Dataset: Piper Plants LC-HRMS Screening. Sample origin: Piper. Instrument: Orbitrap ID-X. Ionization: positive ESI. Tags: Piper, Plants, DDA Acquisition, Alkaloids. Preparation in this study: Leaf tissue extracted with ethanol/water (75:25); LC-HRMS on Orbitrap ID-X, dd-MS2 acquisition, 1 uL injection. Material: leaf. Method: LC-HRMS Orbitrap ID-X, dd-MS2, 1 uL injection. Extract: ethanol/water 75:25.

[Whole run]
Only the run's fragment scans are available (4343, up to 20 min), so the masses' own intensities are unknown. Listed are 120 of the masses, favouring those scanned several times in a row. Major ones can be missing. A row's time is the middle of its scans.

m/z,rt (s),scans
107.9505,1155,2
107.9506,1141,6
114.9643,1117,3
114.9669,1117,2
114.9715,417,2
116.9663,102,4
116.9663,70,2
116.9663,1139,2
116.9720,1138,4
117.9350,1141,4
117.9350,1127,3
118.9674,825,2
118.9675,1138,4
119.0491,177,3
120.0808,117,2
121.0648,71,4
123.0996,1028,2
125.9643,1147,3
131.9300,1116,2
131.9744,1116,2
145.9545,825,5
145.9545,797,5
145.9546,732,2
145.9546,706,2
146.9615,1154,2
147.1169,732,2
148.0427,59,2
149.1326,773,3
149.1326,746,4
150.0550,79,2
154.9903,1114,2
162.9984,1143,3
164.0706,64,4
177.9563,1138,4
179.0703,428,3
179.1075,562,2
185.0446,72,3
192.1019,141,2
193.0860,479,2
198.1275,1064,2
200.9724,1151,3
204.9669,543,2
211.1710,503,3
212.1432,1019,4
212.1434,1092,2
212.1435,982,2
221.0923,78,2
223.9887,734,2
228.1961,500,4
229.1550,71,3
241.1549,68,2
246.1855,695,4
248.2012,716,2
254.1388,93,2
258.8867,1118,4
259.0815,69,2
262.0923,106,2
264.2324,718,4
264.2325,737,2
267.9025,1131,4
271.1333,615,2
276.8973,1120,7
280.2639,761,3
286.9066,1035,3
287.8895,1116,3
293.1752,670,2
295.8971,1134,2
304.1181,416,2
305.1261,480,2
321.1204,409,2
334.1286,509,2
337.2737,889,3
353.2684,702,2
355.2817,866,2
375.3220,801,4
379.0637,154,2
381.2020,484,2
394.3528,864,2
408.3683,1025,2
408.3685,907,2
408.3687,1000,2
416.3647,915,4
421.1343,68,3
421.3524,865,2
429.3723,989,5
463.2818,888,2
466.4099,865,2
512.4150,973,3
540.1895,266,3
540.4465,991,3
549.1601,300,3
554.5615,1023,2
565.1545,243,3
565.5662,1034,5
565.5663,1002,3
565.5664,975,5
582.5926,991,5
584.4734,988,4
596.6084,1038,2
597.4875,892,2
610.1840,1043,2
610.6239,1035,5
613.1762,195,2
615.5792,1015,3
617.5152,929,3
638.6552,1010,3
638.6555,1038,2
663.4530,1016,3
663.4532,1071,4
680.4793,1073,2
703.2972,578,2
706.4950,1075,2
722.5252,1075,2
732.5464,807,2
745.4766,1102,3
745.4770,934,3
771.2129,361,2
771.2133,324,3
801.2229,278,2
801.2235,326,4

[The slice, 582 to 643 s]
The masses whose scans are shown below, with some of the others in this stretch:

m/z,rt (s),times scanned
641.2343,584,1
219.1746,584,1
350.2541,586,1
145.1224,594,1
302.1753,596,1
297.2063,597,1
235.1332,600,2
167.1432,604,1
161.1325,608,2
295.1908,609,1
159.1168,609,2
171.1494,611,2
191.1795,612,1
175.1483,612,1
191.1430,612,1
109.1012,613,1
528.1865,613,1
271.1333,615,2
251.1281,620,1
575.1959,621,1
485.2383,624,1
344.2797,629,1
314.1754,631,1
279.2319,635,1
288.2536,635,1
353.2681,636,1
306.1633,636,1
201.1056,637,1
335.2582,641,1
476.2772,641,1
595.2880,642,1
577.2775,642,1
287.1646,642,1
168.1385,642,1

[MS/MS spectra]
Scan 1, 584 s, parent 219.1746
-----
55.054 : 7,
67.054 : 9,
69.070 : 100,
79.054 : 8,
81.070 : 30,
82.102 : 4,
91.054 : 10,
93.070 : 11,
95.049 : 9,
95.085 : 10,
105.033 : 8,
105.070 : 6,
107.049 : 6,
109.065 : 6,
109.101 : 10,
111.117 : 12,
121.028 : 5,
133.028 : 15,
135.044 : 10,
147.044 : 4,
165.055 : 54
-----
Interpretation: Likely formula C15H22O ([M+H]+, ion C15H23O+).
Peaks:
  55.054: C4H7+
  67.054: C5H7+
  69.070: C5H9+
  79.054: C6H7+
  81.070: C6H9+
  91.054: C7H7+
  93.070: C7H9+
  95.049: C6H7O+
  95.085: C7H11+
  105.033: C7H5O+
  105.070: C8H9+
  107.049: C7H7O+
  109.065: C7H9O+
  109.101: C8H13+
  111.117: C8H15+

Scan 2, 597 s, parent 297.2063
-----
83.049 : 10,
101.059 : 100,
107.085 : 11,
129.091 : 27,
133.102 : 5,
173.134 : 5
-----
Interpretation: Tentative formulas, best first: C17H29O4+, score 0.86. The first would be C17H28O4 as [M+H]+. If C17H29O4+: assigned product ions: 133.102 C10H13+, 129.091 C7H13O2+, 107.085 C8H11+, 101.059 C5H9O2+, 83.049 C5H7O+. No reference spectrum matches.

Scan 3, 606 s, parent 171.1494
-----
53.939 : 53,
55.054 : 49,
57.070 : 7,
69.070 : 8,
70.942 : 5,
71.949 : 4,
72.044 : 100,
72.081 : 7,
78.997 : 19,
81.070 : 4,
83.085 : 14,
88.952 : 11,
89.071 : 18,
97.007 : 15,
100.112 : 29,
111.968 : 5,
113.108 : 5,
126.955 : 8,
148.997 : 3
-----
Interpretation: Likely formula C9H18N2O ([M+H]+, ion C9H19N2O+).
Possible structures for C9H18N2O [M+H]+ (probability):
  3-Cyclohexyl-1,1-dimethylurea, CN(C)C(=O)NC1CCCCC1, p=31%
  none of these, p=69%
Peaks:
  55.054: C4H7+
  57.070: C4H9+
  69.070: C5H9+
  72.044: C3H6NO+ (C6H13N lost)
  72.081: C4H10N+ (C5H9NO lost)
  81.070: C6H9+ (C3H10N2O lost)
  83.085: C6H11+ (C3H8N2O lost)
  89.071: C3H9N2O+ (C6H10 lost)
  100.112: C6H14N+ (C3H5NO lost)
  113.108: C6H13N2+ (C3H6O lost)

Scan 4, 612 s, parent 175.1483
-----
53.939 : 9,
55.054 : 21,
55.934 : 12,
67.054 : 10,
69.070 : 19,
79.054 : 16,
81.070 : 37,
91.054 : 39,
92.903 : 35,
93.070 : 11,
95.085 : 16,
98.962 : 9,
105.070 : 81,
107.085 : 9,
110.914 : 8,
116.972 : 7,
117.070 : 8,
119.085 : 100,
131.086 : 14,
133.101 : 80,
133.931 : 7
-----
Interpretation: The ion is C13H19+.
Peaks:
  55.054: C4H7+
  67.054: C5H7+
  69.070: C5H9+
  79.054: C6H7+ (C7H12 lost)
  81.070: C6H9+ (C7H10 lost)
  91.054: C7H7+ (C6H12 lost)
  93.070: C7H9+ (C6H10 lost)
  95.085: C7H11+ (C6H8 lost)
  105.070: C8H9+ (C5H10 lost)
  107.085: C8H11+ (C5H8 lost)
  117.070: C9H9+ (C4H10 lost)
  119.085: C9H11+ (C4H8 lost)
  131.086: C10H11+ (C3H8 lost)
  133.101: C10H13+ (C3H6 lost)

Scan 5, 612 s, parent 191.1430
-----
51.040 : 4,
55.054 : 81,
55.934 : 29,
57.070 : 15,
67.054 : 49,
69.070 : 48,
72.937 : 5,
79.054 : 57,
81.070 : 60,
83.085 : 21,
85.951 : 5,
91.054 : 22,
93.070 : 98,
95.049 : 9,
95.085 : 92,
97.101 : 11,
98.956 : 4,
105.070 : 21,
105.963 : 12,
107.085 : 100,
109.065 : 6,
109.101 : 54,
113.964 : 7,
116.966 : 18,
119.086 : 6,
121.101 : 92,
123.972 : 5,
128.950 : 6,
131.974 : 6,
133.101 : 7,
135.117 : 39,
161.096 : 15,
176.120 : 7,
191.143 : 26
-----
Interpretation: The ion is C13H19O+.
Peaks:
  55.054: C4H7+
  57.070: C4H9+
  67.054: C5H7+
  69.070: C5H9+
  79.054: C6H7+
  81.070: C6H9+
  83.085: C6H11+
  91.054: C7H7+
  93.070: C7H9+ (C6H10O lost)
  95.049: C6H7O+ (C7H12 lost)
  95.085: C7H11+ (C6H8O lost)
  97.101: C7H13+ (C6H6O lost)
  105.070: C8H9+ (C5H10O lost)
  107.085: C8H11+ (C5H8O lost)
  109.065: C7H9O+ (C6H10 lost)
  109.101: C8H13+ (C5H6O lost)
  119.086: C9H11+ (C4H8O lost)
  121.101: C9H13+ (C4H6O lost)
  133.101: C10H13+ (C3H6O lost)
  135.117: C10H15+ (C3H4O lost)
  161.096: C11H13O+ (C2H6 lost)
  191.143: C13H19O+ precursor

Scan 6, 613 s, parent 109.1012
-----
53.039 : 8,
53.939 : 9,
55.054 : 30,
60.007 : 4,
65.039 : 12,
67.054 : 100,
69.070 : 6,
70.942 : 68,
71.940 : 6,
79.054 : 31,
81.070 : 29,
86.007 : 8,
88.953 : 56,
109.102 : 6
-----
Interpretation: The ion is C8H13+.
Peaks:
  53.039: C4H5+ (C4H8 lost)
  55.054: C4H7+ (C4H6 lost)
  65.039: C5H5+ (C3H8 lost)
  67.054: C5H7+ (C3H6 lost)
  69.070: C5H9+ (C3H4 lost)
  79.054: C6H7+ (C2H6 lost)
  81.070: C6H9+ (C2H4 lost)
  109.102: C8H13+ precursor

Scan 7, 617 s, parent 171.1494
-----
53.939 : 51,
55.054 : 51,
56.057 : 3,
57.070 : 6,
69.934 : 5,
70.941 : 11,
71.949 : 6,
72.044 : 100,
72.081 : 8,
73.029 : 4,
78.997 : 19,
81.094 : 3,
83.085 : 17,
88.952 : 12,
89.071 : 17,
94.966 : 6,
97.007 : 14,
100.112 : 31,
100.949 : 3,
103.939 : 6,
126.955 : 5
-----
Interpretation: Likely formula C9H18N2O ([M+H]+, ion C9H19N2O+).
Possible structures for C9H18N2O [M+H]+ (probability):
  3-Cyclohexyl-1,1-dimethylurea, CN(C)C(=O)NC1CCCCC1, p=31%
  none of these, p=69%
Peaks:
  55.054: C4H7+
  57.070: C4H9+
  72.044: C3H6NO+ (C6H13N lost)
  72.081: C4H10N+ (C5H9NO lost)
  83.085: C6H11+ (C3H8N2O lost)
  89.071: C3H9N2O+ (C6H10 lost)
  100.112: C6H14N+ (C3H5NO lost)

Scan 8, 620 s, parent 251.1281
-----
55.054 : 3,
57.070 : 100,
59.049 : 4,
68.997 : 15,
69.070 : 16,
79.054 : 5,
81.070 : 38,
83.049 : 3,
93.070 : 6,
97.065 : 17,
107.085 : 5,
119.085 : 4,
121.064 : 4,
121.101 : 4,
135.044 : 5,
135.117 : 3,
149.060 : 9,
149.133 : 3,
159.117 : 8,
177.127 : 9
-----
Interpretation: Likely formula C14H18O4 ([M+H]+, ion C14H19O4+).
Possible structures for C14H18O4 [M+H]+ (probability):
  3,6-ditert-butylfuro[3,2-b]furan-2,5-dione, CC(C)(C)C1=C2OC(=O)C(C(C)(C)C)=C2OC1=O, p=10%
  1,4-ditert-butylfuro[3,4-c]furan-3,6-dione, CC(C)(C)C1=C2C(=O)OC(C(C)(C)C)=C2C(=O)O1, p=7%
  C=CC1(C)COC(=O)C12OC(C(C)CC)=CC2=O, p=6%
  none of these, p=77%
Peaks:
  57.070: C4H9+
  59.049: C3H7O+
  68.997: C3HO2+
  69.070: C5H9+
  79.054: C6H7+
  81.070: C6H9+
  93.070: C7H9+
  97.065: C6H9O+
  107.085: C8H11+
  121.064: C8H9O+
  135.044: C8H7O2+
  149.060: C9H9O2+
  159.117: C12H15+ (C2H4O4 lost)
  177.127: C12H17O+ (C2H2O3 lost)

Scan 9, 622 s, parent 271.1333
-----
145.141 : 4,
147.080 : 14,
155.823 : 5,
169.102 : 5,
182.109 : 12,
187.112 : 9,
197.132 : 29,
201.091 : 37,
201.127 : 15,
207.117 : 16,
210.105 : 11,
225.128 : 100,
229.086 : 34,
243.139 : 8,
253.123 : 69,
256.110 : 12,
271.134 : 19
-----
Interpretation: The ion is C17H19O3+.
Peaks:
  147.080: C10H11O+
  169.102: C13H13+
  182.109: C14H14+•
  187.112: C13H15O+ (C4H4O2 lost)
  197.132: C15H17+ (C2H2O3 lost)
  201.091: C13H13O2+ (C4H6O lost)
  201.127: C14H17O+ (C3H2O2 lost)
  207.117: C16H15+ (CH2O2 + H2O lost)
  225.128: C16H17O+ (CH2O2 lost)
  229.086: C14H13O3+ (C3H6 lost)
  253.123: C17H17O2+ (H2O lost)
  271.134: C17H19O3+ precursor

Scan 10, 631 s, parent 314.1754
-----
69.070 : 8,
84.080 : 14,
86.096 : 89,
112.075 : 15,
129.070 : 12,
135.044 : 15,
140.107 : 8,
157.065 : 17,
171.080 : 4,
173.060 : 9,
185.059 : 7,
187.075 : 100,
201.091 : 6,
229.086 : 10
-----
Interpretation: The ion is C19H24NO3+. Likely class: Benzodioxoles.
Peaks:
  69.070: C5H9+
  84.080: C5H10N+
  86.096: C5H12N+
  112.075: C6H10NO+
  129.070: C10H9+
  135.044: C8H7O2+
  140.107: C8H14NO+
  157.065: C11H9O+
  171.080: C12H11O+
  173.060: C11H9O2+
  185.059: C12H9O2+
  187.075: C12H11O2+
  201.091: C13H13O2+
  229.086: C14H13O3+ (C5H11N lost)

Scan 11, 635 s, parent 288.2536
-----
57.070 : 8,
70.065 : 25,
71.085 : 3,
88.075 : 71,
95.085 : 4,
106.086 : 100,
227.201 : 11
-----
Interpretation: [M+H]+, C16H33NO3, CCCCCCCCCCCC(=O)N(CCO)CCO, Lauryl diethanolamide [level 2] Branching and double-bond position are not determined by this spectrum.
Peaks:
  57.070: C4H9+
  70.065: C4H8N+
  71.085: C5H11+
  88.075: C4H10NO+
  95.085: C7H11+
  106.086: C4H12NO2+
  227.201: C14H27O2+ (C2H7NO lost)

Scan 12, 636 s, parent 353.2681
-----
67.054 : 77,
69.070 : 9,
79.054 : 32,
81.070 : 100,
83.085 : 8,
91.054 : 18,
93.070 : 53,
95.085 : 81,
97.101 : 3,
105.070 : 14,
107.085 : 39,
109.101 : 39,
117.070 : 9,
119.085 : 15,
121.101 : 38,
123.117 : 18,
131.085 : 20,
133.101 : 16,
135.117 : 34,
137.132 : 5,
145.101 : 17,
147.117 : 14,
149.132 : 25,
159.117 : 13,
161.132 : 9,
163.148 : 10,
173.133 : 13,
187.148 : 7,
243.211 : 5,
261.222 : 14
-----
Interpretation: [M+H]+ of MG 18:3, C21H36O4.
Peaks:
  67.054: C5H7+
  69.070: C5H9+
  79.054: C6H7+
  81.070: C6H9+
  83.085: C6H11+
  91.054: C7H7+
  93.070: C7H9+
  95.085: C7H11+
  105.070: C8H9+
  107.085: C8H11+
  109.101: C8H13+
  117.070: C9H9+
  119.085: C9H11+
  121.101: C9H13+
  123.117: C9H15+
  131.085: C10H11+
  133.101: C10H13+
  135.117: C10H15+
  137.132: C10H17+
  145.101: C11H13+
  147.117: C11H15+
  149.132: C11H17+
  159.117: C12H15+
  161.132: C12H17+
  163.148: C12H19+
  173.133: C13H17+
  187.148: C14H19+
  243.211: C18H27+
  261.222: C18H29O+ (C3H8O3 lost)

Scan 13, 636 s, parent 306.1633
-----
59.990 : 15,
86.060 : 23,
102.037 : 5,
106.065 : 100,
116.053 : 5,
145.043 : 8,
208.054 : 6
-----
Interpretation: Level 3: C16H23N3OS | [M+H]+ | buprofezin or isomer | CC(C)N1C(=O)N(c2ccccc2)CSC1=NC(C)(C)C.
Peaks:
  86.060: C4H8NO+
  106.065: C7H8N+
  116.053: C5H10NS+
  145.043: C5H9N2OS+
  208.054: C9H10N3OS+ (C7H14 lost)

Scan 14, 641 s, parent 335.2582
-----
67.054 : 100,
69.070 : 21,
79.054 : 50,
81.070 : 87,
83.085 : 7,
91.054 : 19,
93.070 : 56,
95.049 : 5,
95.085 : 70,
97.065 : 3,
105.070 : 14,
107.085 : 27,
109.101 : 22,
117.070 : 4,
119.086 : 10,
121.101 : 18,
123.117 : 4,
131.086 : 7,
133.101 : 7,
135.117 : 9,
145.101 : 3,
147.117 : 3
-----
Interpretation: Elutes with scan 12, and together they fit one molecule, C21H36O4, as [M+H]+ there and [M+H-H2O]+ here. That would make the ion C21H35O3+.
Peaks:
  67.054: C5H7+
  69.070: C5H9+
  79.054: C6H7+
  81.070: C6H9+
  83.085: C6H11+
  91.054: C7H7+
  93.070: C7H9+
  95.049: C6H7O+
  95.085: C7H11+
  105.070: C8H9+
  107.085: C8H11+
  109.101: C8H13+
  119.086: C9H11+
  121.101: C9H13+
  123.117: C9H15+
  131.086: C10H11+
  133.101: C10H13+
  135.117: C10H15+

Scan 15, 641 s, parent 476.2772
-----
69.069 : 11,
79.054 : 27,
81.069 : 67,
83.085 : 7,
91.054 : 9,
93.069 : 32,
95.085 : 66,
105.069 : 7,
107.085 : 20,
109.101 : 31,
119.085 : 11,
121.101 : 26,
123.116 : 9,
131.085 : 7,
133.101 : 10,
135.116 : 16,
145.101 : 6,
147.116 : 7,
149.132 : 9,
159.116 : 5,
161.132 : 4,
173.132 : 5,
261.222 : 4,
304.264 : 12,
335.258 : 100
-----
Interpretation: Lipid: LPE 18:3 (C23H42NO7P, [M+H]+).
Peaks:
  69.069: C5H9+
  79.054: C6H7+
  81.069: C6H9+
  83.085: C6H11+
  91.054: C7H7+
  93.069: C7H9+
  95.085: C7H11+
  105.069: C8H9+
  107.085: C8H11+
  109.101: C8H13+
  119.085: C9H11+
  121.101: C9H13+
  123.116: C9H15+
  131.085: C10H11+
  133.101: C10H13+
  135.116: C10H15+
  145.101: C11H13+
  147.116: C11H15+
  149.132: C11H17+
  159.116: C12H15+
  161.132: C12H17+
  173.132: C13H17+
  304.264: C20H34NO+
  335.258: C21H35O3+

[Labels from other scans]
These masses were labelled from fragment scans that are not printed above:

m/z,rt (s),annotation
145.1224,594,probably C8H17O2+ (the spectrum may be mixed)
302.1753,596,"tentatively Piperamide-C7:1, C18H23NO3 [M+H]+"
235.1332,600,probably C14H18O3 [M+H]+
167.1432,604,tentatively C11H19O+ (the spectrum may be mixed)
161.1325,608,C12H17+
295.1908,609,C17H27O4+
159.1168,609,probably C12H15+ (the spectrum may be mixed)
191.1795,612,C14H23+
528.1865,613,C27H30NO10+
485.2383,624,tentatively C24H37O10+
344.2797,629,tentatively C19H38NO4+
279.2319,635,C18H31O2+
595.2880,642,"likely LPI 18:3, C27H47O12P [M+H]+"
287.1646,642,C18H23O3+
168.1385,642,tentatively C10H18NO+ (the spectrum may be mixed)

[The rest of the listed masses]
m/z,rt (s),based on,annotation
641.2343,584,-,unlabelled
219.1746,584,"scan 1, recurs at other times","probably C15H22O [M+H]+ (perhaps background, or a peak's tail)"
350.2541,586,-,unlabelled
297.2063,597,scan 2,unlabelled
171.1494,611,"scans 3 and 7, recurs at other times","probably C9H18N2O [M+H]+ (perhaps background, or a peak's tail)"
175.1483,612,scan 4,C13H19+
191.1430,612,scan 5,C13H19O+
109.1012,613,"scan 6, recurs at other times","C8H13+ (perhaps background, or a peak's tail)"
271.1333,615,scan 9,C17H19O3+
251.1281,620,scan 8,probably C14H18O4 [M+H]+
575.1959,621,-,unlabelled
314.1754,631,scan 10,C19H24NO3+
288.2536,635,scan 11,"putatively Lauryl diethanolamide or an isomer, C16H33NO3 [M+H]+, usually a lab contaminant"
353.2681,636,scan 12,"MG 18:3, C21H36O4 [M+H]+"
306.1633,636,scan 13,"tentatively buprofezin or an isomer, C16H23N3OS [M+H]+"
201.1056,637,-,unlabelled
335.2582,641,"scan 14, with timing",probably [M+H-H2O]+ of the molecule that gives 353.2681 (MG 18:3)
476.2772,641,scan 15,"LPE 18:3, C23H42NO7P [M+H]+"
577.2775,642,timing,probably [M+H-H2O]+ of the molecule that gives 595.2880 (likely LPI 18:3)

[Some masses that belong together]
- At 636 s, 2 masses probably come from one molecule, MG 18:3 (C21H36O4): 353.2681 [M+H]+ and 335.2582 [M+H-H2O]+.
- At 642 s, 2 masses probably come from one molecule, likely LPI 18:3 (C27H47O12P): 595.2880 [M+H]+ and 577.2775 [M+H-H2O]+.